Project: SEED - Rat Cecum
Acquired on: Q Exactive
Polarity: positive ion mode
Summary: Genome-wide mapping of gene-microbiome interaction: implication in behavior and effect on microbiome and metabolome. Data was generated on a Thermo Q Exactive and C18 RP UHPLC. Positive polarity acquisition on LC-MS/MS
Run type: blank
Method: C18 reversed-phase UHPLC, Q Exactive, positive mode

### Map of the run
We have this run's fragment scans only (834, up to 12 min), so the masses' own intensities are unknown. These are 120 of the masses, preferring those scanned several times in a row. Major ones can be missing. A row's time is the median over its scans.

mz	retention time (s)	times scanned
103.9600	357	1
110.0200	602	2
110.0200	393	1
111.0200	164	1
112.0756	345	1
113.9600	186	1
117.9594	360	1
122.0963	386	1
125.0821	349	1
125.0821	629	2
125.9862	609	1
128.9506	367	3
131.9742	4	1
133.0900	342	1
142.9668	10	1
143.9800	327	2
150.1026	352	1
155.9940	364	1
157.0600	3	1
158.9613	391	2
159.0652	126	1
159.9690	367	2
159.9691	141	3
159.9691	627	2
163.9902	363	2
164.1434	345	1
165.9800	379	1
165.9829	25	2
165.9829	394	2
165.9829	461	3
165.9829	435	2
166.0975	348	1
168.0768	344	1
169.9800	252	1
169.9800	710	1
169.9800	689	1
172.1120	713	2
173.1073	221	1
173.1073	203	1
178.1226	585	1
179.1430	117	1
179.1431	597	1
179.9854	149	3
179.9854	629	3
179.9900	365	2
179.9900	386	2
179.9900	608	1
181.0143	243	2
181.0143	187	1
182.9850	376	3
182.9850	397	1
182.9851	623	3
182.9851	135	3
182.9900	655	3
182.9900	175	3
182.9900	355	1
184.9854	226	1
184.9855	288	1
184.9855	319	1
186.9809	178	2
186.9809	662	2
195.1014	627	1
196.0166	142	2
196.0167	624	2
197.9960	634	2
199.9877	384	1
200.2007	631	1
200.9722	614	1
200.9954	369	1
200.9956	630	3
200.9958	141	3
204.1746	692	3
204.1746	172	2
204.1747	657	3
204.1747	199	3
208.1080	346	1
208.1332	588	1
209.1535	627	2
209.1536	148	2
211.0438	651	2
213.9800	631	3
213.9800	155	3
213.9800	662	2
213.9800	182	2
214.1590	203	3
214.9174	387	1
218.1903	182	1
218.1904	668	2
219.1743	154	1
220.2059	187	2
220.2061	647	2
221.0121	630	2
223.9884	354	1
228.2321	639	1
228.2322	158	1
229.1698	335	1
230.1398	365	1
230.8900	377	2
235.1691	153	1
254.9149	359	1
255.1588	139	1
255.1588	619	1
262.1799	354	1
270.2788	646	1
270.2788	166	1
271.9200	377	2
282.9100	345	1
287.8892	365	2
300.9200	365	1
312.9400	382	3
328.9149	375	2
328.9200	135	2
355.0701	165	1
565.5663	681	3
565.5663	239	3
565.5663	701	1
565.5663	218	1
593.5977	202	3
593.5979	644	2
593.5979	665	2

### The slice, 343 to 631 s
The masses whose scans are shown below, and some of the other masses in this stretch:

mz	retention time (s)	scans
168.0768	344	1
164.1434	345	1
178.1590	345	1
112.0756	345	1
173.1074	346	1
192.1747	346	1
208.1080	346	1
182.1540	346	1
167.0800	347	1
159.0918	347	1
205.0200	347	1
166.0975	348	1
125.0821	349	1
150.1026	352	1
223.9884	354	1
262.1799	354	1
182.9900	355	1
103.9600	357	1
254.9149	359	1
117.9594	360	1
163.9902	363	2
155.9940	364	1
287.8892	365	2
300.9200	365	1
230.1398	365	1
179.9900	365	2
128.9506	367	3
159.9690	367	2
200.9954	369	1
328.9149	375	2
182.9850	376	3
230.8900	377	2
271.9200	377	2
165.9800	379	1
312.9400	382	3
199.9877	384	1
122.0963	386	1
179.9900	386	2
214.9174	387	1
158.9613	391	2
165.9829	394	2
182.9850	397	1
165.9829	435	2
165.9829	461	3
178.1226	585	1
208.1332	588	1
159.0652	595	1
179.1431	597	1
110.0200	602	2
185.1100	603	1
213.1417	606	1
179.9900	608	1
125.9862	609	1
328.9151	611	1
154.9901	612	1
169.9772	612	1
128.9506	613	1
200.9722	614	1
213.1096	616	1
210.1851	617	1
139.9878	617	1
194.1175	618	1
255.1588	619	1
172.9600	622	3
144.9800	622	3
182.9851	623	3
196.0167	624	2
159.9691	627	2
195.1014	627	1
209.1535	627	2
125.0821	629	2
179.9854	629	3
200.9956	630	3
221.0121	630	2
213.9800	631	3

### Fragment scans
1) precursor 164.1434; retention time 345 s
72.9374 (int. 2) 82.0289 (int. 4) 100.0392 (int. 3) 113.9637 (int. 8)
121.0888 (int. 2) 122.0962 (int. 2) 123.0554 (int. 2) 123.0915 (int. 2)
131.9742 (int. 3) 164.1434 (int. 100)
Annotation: Ion formula probably C11H18N+. A better scan would help confirm this.

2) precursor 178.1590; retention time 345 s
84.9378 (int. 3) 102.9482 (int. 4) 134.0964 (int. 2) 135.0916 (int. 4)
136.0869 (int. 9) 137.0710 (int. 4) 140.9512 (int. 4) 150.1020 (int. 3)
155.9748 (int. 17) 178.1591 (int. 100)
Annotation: Ion formula C12H20N+; adduct and structure open. A better scan would help confirm this.

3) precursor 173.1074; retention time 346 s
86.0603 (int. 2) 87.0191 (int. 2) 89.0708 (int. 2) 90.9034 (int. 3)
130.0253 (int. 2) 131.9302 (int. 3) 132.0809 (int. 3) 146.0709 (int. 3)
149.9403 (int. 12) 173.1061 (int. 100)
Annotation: Ion formula C11H13N2+; adduct and structure open. A better scan would help confirm this.

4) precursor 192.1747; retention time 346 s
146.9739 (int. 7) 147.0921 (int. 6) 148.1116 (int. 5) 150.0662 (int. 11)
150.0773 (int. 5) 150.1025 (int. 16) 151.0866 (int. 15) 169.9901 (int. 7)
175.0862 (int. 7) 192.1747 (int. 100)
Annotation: Ion formula C13H22N+; adduct and structure open. A better scan would help confirm this.

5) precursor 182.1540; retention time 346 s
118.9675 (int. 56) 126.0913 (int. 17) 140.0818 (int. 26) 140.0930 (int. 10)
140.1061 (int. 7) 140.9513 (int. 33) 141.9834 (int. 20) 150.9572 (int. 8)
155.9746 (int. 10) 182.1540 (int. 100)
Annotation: Likely inorganic or metal-containing ion. A better scan would help confirm this. (p = 0.78)

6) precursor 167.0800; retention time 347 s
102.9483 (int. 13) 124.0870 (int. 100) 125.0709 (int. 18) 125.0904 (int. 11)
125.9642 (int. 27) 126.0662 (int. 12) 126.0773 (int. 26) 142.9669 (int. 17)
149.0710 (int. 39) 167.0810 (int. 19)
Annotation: No confident formula. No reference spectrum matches.

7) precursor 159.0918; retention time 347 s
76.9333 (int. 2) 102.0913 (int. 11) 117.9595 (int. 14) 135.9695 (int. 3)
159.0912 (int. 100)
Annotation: Likely inorganic or metal-containing ion. A better scan would help confirm this. (p = 0.75)

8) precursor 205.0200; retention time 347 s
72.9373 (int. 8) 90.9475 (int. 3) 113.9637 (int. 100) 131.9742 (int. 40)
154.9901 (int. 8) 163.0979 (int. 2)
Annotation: Likely inorganic or metal-containing ion. (p = 0.80)

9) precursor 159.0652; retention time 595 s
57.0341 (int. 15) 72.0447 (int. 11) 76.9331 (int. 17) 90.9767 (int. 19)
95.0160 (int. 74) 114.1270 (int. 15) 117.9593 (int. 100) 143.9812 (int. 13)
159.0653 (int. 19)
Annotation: Ion formula probably C7H11O4+. A better scan would help confirm this.

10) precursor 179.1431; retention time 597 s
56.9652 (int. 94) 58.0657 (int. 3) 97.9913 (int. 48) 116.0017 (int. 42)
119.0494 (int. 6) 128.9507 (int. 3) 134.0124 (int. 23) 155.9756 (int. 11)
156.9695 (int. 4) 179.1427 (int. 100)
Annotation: Ion formula probably C12H19O+. The call may need more than this one scan. Some main peaks are unassigned, so the spectrum may be mixed.

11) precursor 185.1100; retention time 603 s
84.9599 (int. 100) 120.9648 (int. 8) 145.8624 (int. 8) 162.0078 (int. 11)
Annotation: Likely inorganic or metal-containing ion. A better scan would help confirm this. (p = 0.78)

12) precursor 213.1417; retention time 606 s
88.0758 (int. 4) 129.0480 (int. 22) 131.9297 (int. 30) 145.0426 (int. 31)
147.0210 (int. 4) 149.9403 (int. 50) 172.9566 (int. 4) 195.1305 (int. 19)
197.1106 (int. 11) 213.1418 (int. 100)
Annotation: Likely inorganic or metal-containing ion. A better scan would help confirm this. (p = 0.78)

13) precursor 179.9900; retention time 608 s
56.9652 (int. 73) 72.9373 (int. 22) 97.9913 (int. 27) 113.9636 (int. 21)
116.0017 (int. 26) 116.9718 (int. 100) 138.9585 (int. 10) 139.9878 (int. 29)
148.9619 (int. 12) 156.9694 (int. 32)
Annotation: Likely inorganic or metal-containing ion. (p = 0.80)

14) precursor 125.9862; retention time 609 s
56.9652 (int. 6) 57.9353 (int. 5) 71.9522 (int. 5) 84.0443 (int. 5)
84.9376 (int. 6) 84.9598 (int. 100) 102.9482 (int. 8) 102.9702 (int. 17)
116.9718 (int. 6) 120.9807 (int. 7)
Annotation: Likely inorganic or metal-containing ion. (p = 0.80)

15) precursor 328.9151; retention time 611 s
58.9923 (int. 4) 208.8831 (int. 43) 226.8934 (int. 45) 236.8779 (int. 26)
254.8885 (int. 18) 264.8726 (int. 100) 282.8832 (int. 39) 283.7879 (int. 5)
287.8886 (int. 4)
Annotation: Likely inorganic or metal-containing ion. (p = 0.80)

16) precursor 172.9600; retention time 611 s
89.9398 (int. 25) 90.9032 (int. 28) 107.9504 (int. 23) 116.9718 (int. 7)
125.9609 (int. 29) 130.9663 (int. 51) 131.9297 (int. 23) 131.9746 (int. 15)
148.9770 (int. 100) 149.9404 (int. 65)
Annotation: Likely inorganic or metal-containing ion. (p = 0.80)

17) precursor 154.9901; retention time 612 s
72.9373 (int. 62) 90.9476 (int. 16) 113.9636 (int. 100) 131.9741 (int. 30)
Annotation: Likely inorganic or metal-containing ion. (p = 0.80)

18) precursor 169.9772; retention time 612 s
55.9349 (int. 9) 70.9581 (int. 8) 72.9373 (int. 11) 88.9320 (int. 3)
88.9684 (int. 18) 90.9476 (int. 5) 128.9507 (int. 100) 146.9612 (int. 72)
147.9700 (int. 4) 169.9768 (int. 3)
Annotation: Likely inorganic or metal-containing ion. (p = 0.80)

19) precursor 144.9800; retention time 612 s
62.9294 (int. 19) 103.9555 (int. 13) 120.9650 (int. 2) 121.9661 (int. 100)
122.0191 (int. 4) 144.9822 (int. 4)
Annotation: Likely inorganic or metal-containing ion. (p = 0.80)

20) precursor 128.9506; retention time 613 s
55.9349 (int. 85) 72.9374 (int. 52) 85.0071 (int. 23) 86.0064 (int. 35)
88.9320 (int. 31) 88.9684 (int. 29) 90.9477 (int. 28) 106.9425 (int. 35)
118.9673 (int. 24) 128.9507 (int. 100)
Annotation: Likely inorganic or metal-containing ion. (p = 0.80)

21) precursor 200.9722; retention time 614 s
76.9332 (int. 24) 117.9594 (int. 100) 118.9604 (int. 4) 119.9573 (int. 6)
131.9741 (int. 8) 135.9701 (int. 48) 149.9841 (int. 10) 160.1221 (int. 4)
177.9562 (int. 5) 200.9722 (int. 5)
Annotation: Likely inorganic or metal-containing ion. (p = 0.80)

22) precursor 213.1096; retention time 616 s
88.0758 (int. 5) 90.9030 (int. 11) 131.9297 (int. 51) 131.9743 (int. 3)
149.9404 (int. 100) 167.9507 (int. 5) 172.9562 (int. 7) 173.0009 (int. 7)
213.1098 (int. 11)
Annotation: Likely inorganic or metal-containing ion. (p = 0.80)

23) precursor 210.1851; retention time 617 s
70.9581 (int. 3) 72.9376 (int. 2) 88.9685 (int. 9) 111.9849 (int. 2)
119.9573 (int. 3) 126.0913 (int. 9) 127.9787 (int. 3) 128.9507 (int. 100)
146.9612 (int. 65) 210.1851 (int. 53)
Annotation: Likely inorganic or metal-containing ion. (p = 0.80)

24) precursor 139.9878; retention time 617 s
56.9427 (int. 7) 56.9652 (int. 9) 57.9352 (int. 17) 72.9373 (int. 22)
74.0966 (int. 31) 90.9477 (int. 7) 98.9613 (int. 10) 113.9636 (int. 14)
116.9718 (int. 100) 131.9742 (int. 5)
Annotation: Likely inorganic or metal-containing ion. (p = 0.80)

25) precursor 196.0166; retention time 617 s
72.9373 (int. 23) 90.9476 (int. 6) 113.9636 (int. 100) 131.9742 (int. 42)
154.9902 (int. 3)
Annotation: Likely inorganic or metal-containing ion. (p = 0.80)

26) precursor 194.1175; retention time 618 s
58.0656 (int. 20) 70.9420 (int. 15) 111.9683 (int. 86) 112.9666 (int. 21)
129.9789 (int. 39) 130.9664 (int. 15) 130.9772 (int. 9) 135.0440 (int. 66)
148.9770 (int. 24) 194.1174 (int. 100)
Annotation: C11H16NO2+; most likely C11H16NO2 as [M]+. No structure assigned. Some main peaks are unassigned, so the spectrum may be mixed.

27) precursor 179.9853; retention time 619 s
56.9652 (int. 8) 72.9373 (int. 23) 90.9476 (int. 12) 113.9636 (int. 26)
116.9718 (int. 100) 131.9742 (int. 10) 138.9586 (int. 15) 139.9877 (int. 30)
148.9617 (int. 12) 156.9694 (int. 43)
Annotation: Probably not a sample metabolite as such: iron adduct ion, FeC5H6N3O+. (p = 0.97)

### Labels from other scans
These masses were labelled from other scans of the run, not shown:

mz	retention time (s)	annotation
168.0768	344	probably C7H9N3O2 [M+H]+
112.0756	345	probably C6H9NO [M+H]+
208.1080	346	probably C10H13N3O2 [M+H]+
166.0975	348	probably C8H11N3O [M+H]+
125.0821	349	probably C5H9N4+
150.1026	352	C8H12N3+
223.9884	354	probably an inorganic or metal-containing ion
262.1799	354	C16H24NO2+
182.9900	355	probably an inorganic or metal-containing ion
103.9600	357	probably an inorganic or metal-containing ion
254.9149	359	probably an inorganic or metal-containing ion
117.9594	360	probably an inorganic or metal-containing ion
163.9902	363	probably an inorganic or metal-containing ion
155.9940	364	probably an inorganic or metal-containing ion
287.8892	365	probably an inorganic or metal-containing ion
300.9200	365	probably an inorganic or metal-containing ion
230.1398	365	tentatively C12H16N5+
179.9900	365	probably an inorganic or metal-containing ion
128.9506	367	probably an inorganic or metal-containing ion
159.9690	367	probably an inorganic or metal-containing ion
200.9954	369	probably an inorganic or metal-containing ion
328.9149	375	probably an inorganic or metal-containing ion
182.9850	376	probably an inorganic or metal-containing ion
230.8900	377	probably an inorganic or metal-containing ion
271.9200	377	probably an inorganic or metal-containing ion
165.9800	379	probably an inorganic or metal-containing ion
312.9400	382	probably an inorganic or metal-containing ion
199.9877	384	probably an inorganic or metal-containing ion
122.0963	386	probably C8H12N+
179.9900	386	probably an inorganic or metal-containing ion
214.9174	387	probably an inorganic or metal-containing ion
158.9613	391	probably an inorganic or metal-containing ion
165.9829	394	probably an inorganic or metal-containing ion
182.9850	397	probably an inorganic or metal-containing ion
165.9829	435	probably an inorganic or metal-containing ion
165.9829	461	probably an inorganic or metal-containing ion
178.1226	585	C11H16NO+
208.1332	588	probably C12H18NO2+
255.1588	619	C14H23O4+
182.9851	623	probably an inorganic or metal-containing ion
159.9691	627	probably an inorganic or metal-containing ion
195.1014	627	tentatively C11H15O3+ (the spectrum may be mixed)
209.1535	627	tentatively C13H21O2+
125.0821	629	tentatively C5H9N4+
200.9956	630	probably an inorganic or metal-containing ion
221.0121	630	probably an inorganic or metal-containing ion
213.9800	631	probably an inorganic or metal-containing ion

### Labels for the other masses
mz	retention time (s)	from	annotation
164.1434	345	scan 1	tentatively C11H18N+
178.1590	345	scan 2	probably C12H20N+
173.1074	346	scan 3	probably C11H13N2+
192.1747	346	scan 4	probably C13H22N+
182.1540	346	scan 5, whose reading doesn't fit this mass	unassigned
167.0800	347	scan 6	unassigned
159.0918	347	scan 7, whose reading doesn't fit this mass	unassigned
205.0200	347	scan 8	probably an inorganic or metal-containing ion
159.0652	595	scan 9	tentatively C7H11O4+
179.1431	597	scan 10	tentatively C12H19O+ (the spectrum may be mixed)
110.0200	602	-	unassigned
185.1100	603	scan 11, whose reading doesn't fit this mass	unassigned
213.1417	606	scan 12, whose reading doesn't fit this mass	unassigned
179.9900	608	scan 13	probably an inorganic or metal-containing ion
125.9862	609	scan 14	probably an inorganic or metal-containing ion
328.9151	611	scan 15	probably an inorganic or metal-containing ion
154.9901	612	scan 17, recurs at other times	probably an inorganic or metal-containing ion (perhaps background, or a peak's tail)
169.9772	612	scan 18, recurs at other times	probably an inorganic or metal-containing ion (perhaps background, or a peak's tail)
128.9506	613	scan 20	probably an inorganic or metal-containing ion
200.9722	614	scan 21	probably an inorganic or metal-containing ion
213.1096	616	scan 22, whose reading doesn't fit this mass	unassigned
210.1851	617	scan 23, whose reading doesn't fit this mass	unassigned
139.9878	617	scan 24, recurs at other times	probably an inorganic or metal-containing ion (perhaps background, or a peak's tail)
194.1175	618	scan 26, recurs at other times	probably C11H16NO2 [M]+ (the spectrum may be mixed) (perhaps background, or a peak's tail)
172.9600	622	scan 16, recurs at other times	probably an inorganic or metal-containing ion (perhaps background, or a peak's tail)
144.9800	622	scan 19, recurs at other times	probably an inorganic or metal-containing ion (perhaps background, or a peak's tail)
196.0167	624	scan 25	probably an inorganic or metal-containing ion
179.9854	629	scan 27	probably an iron adduct ion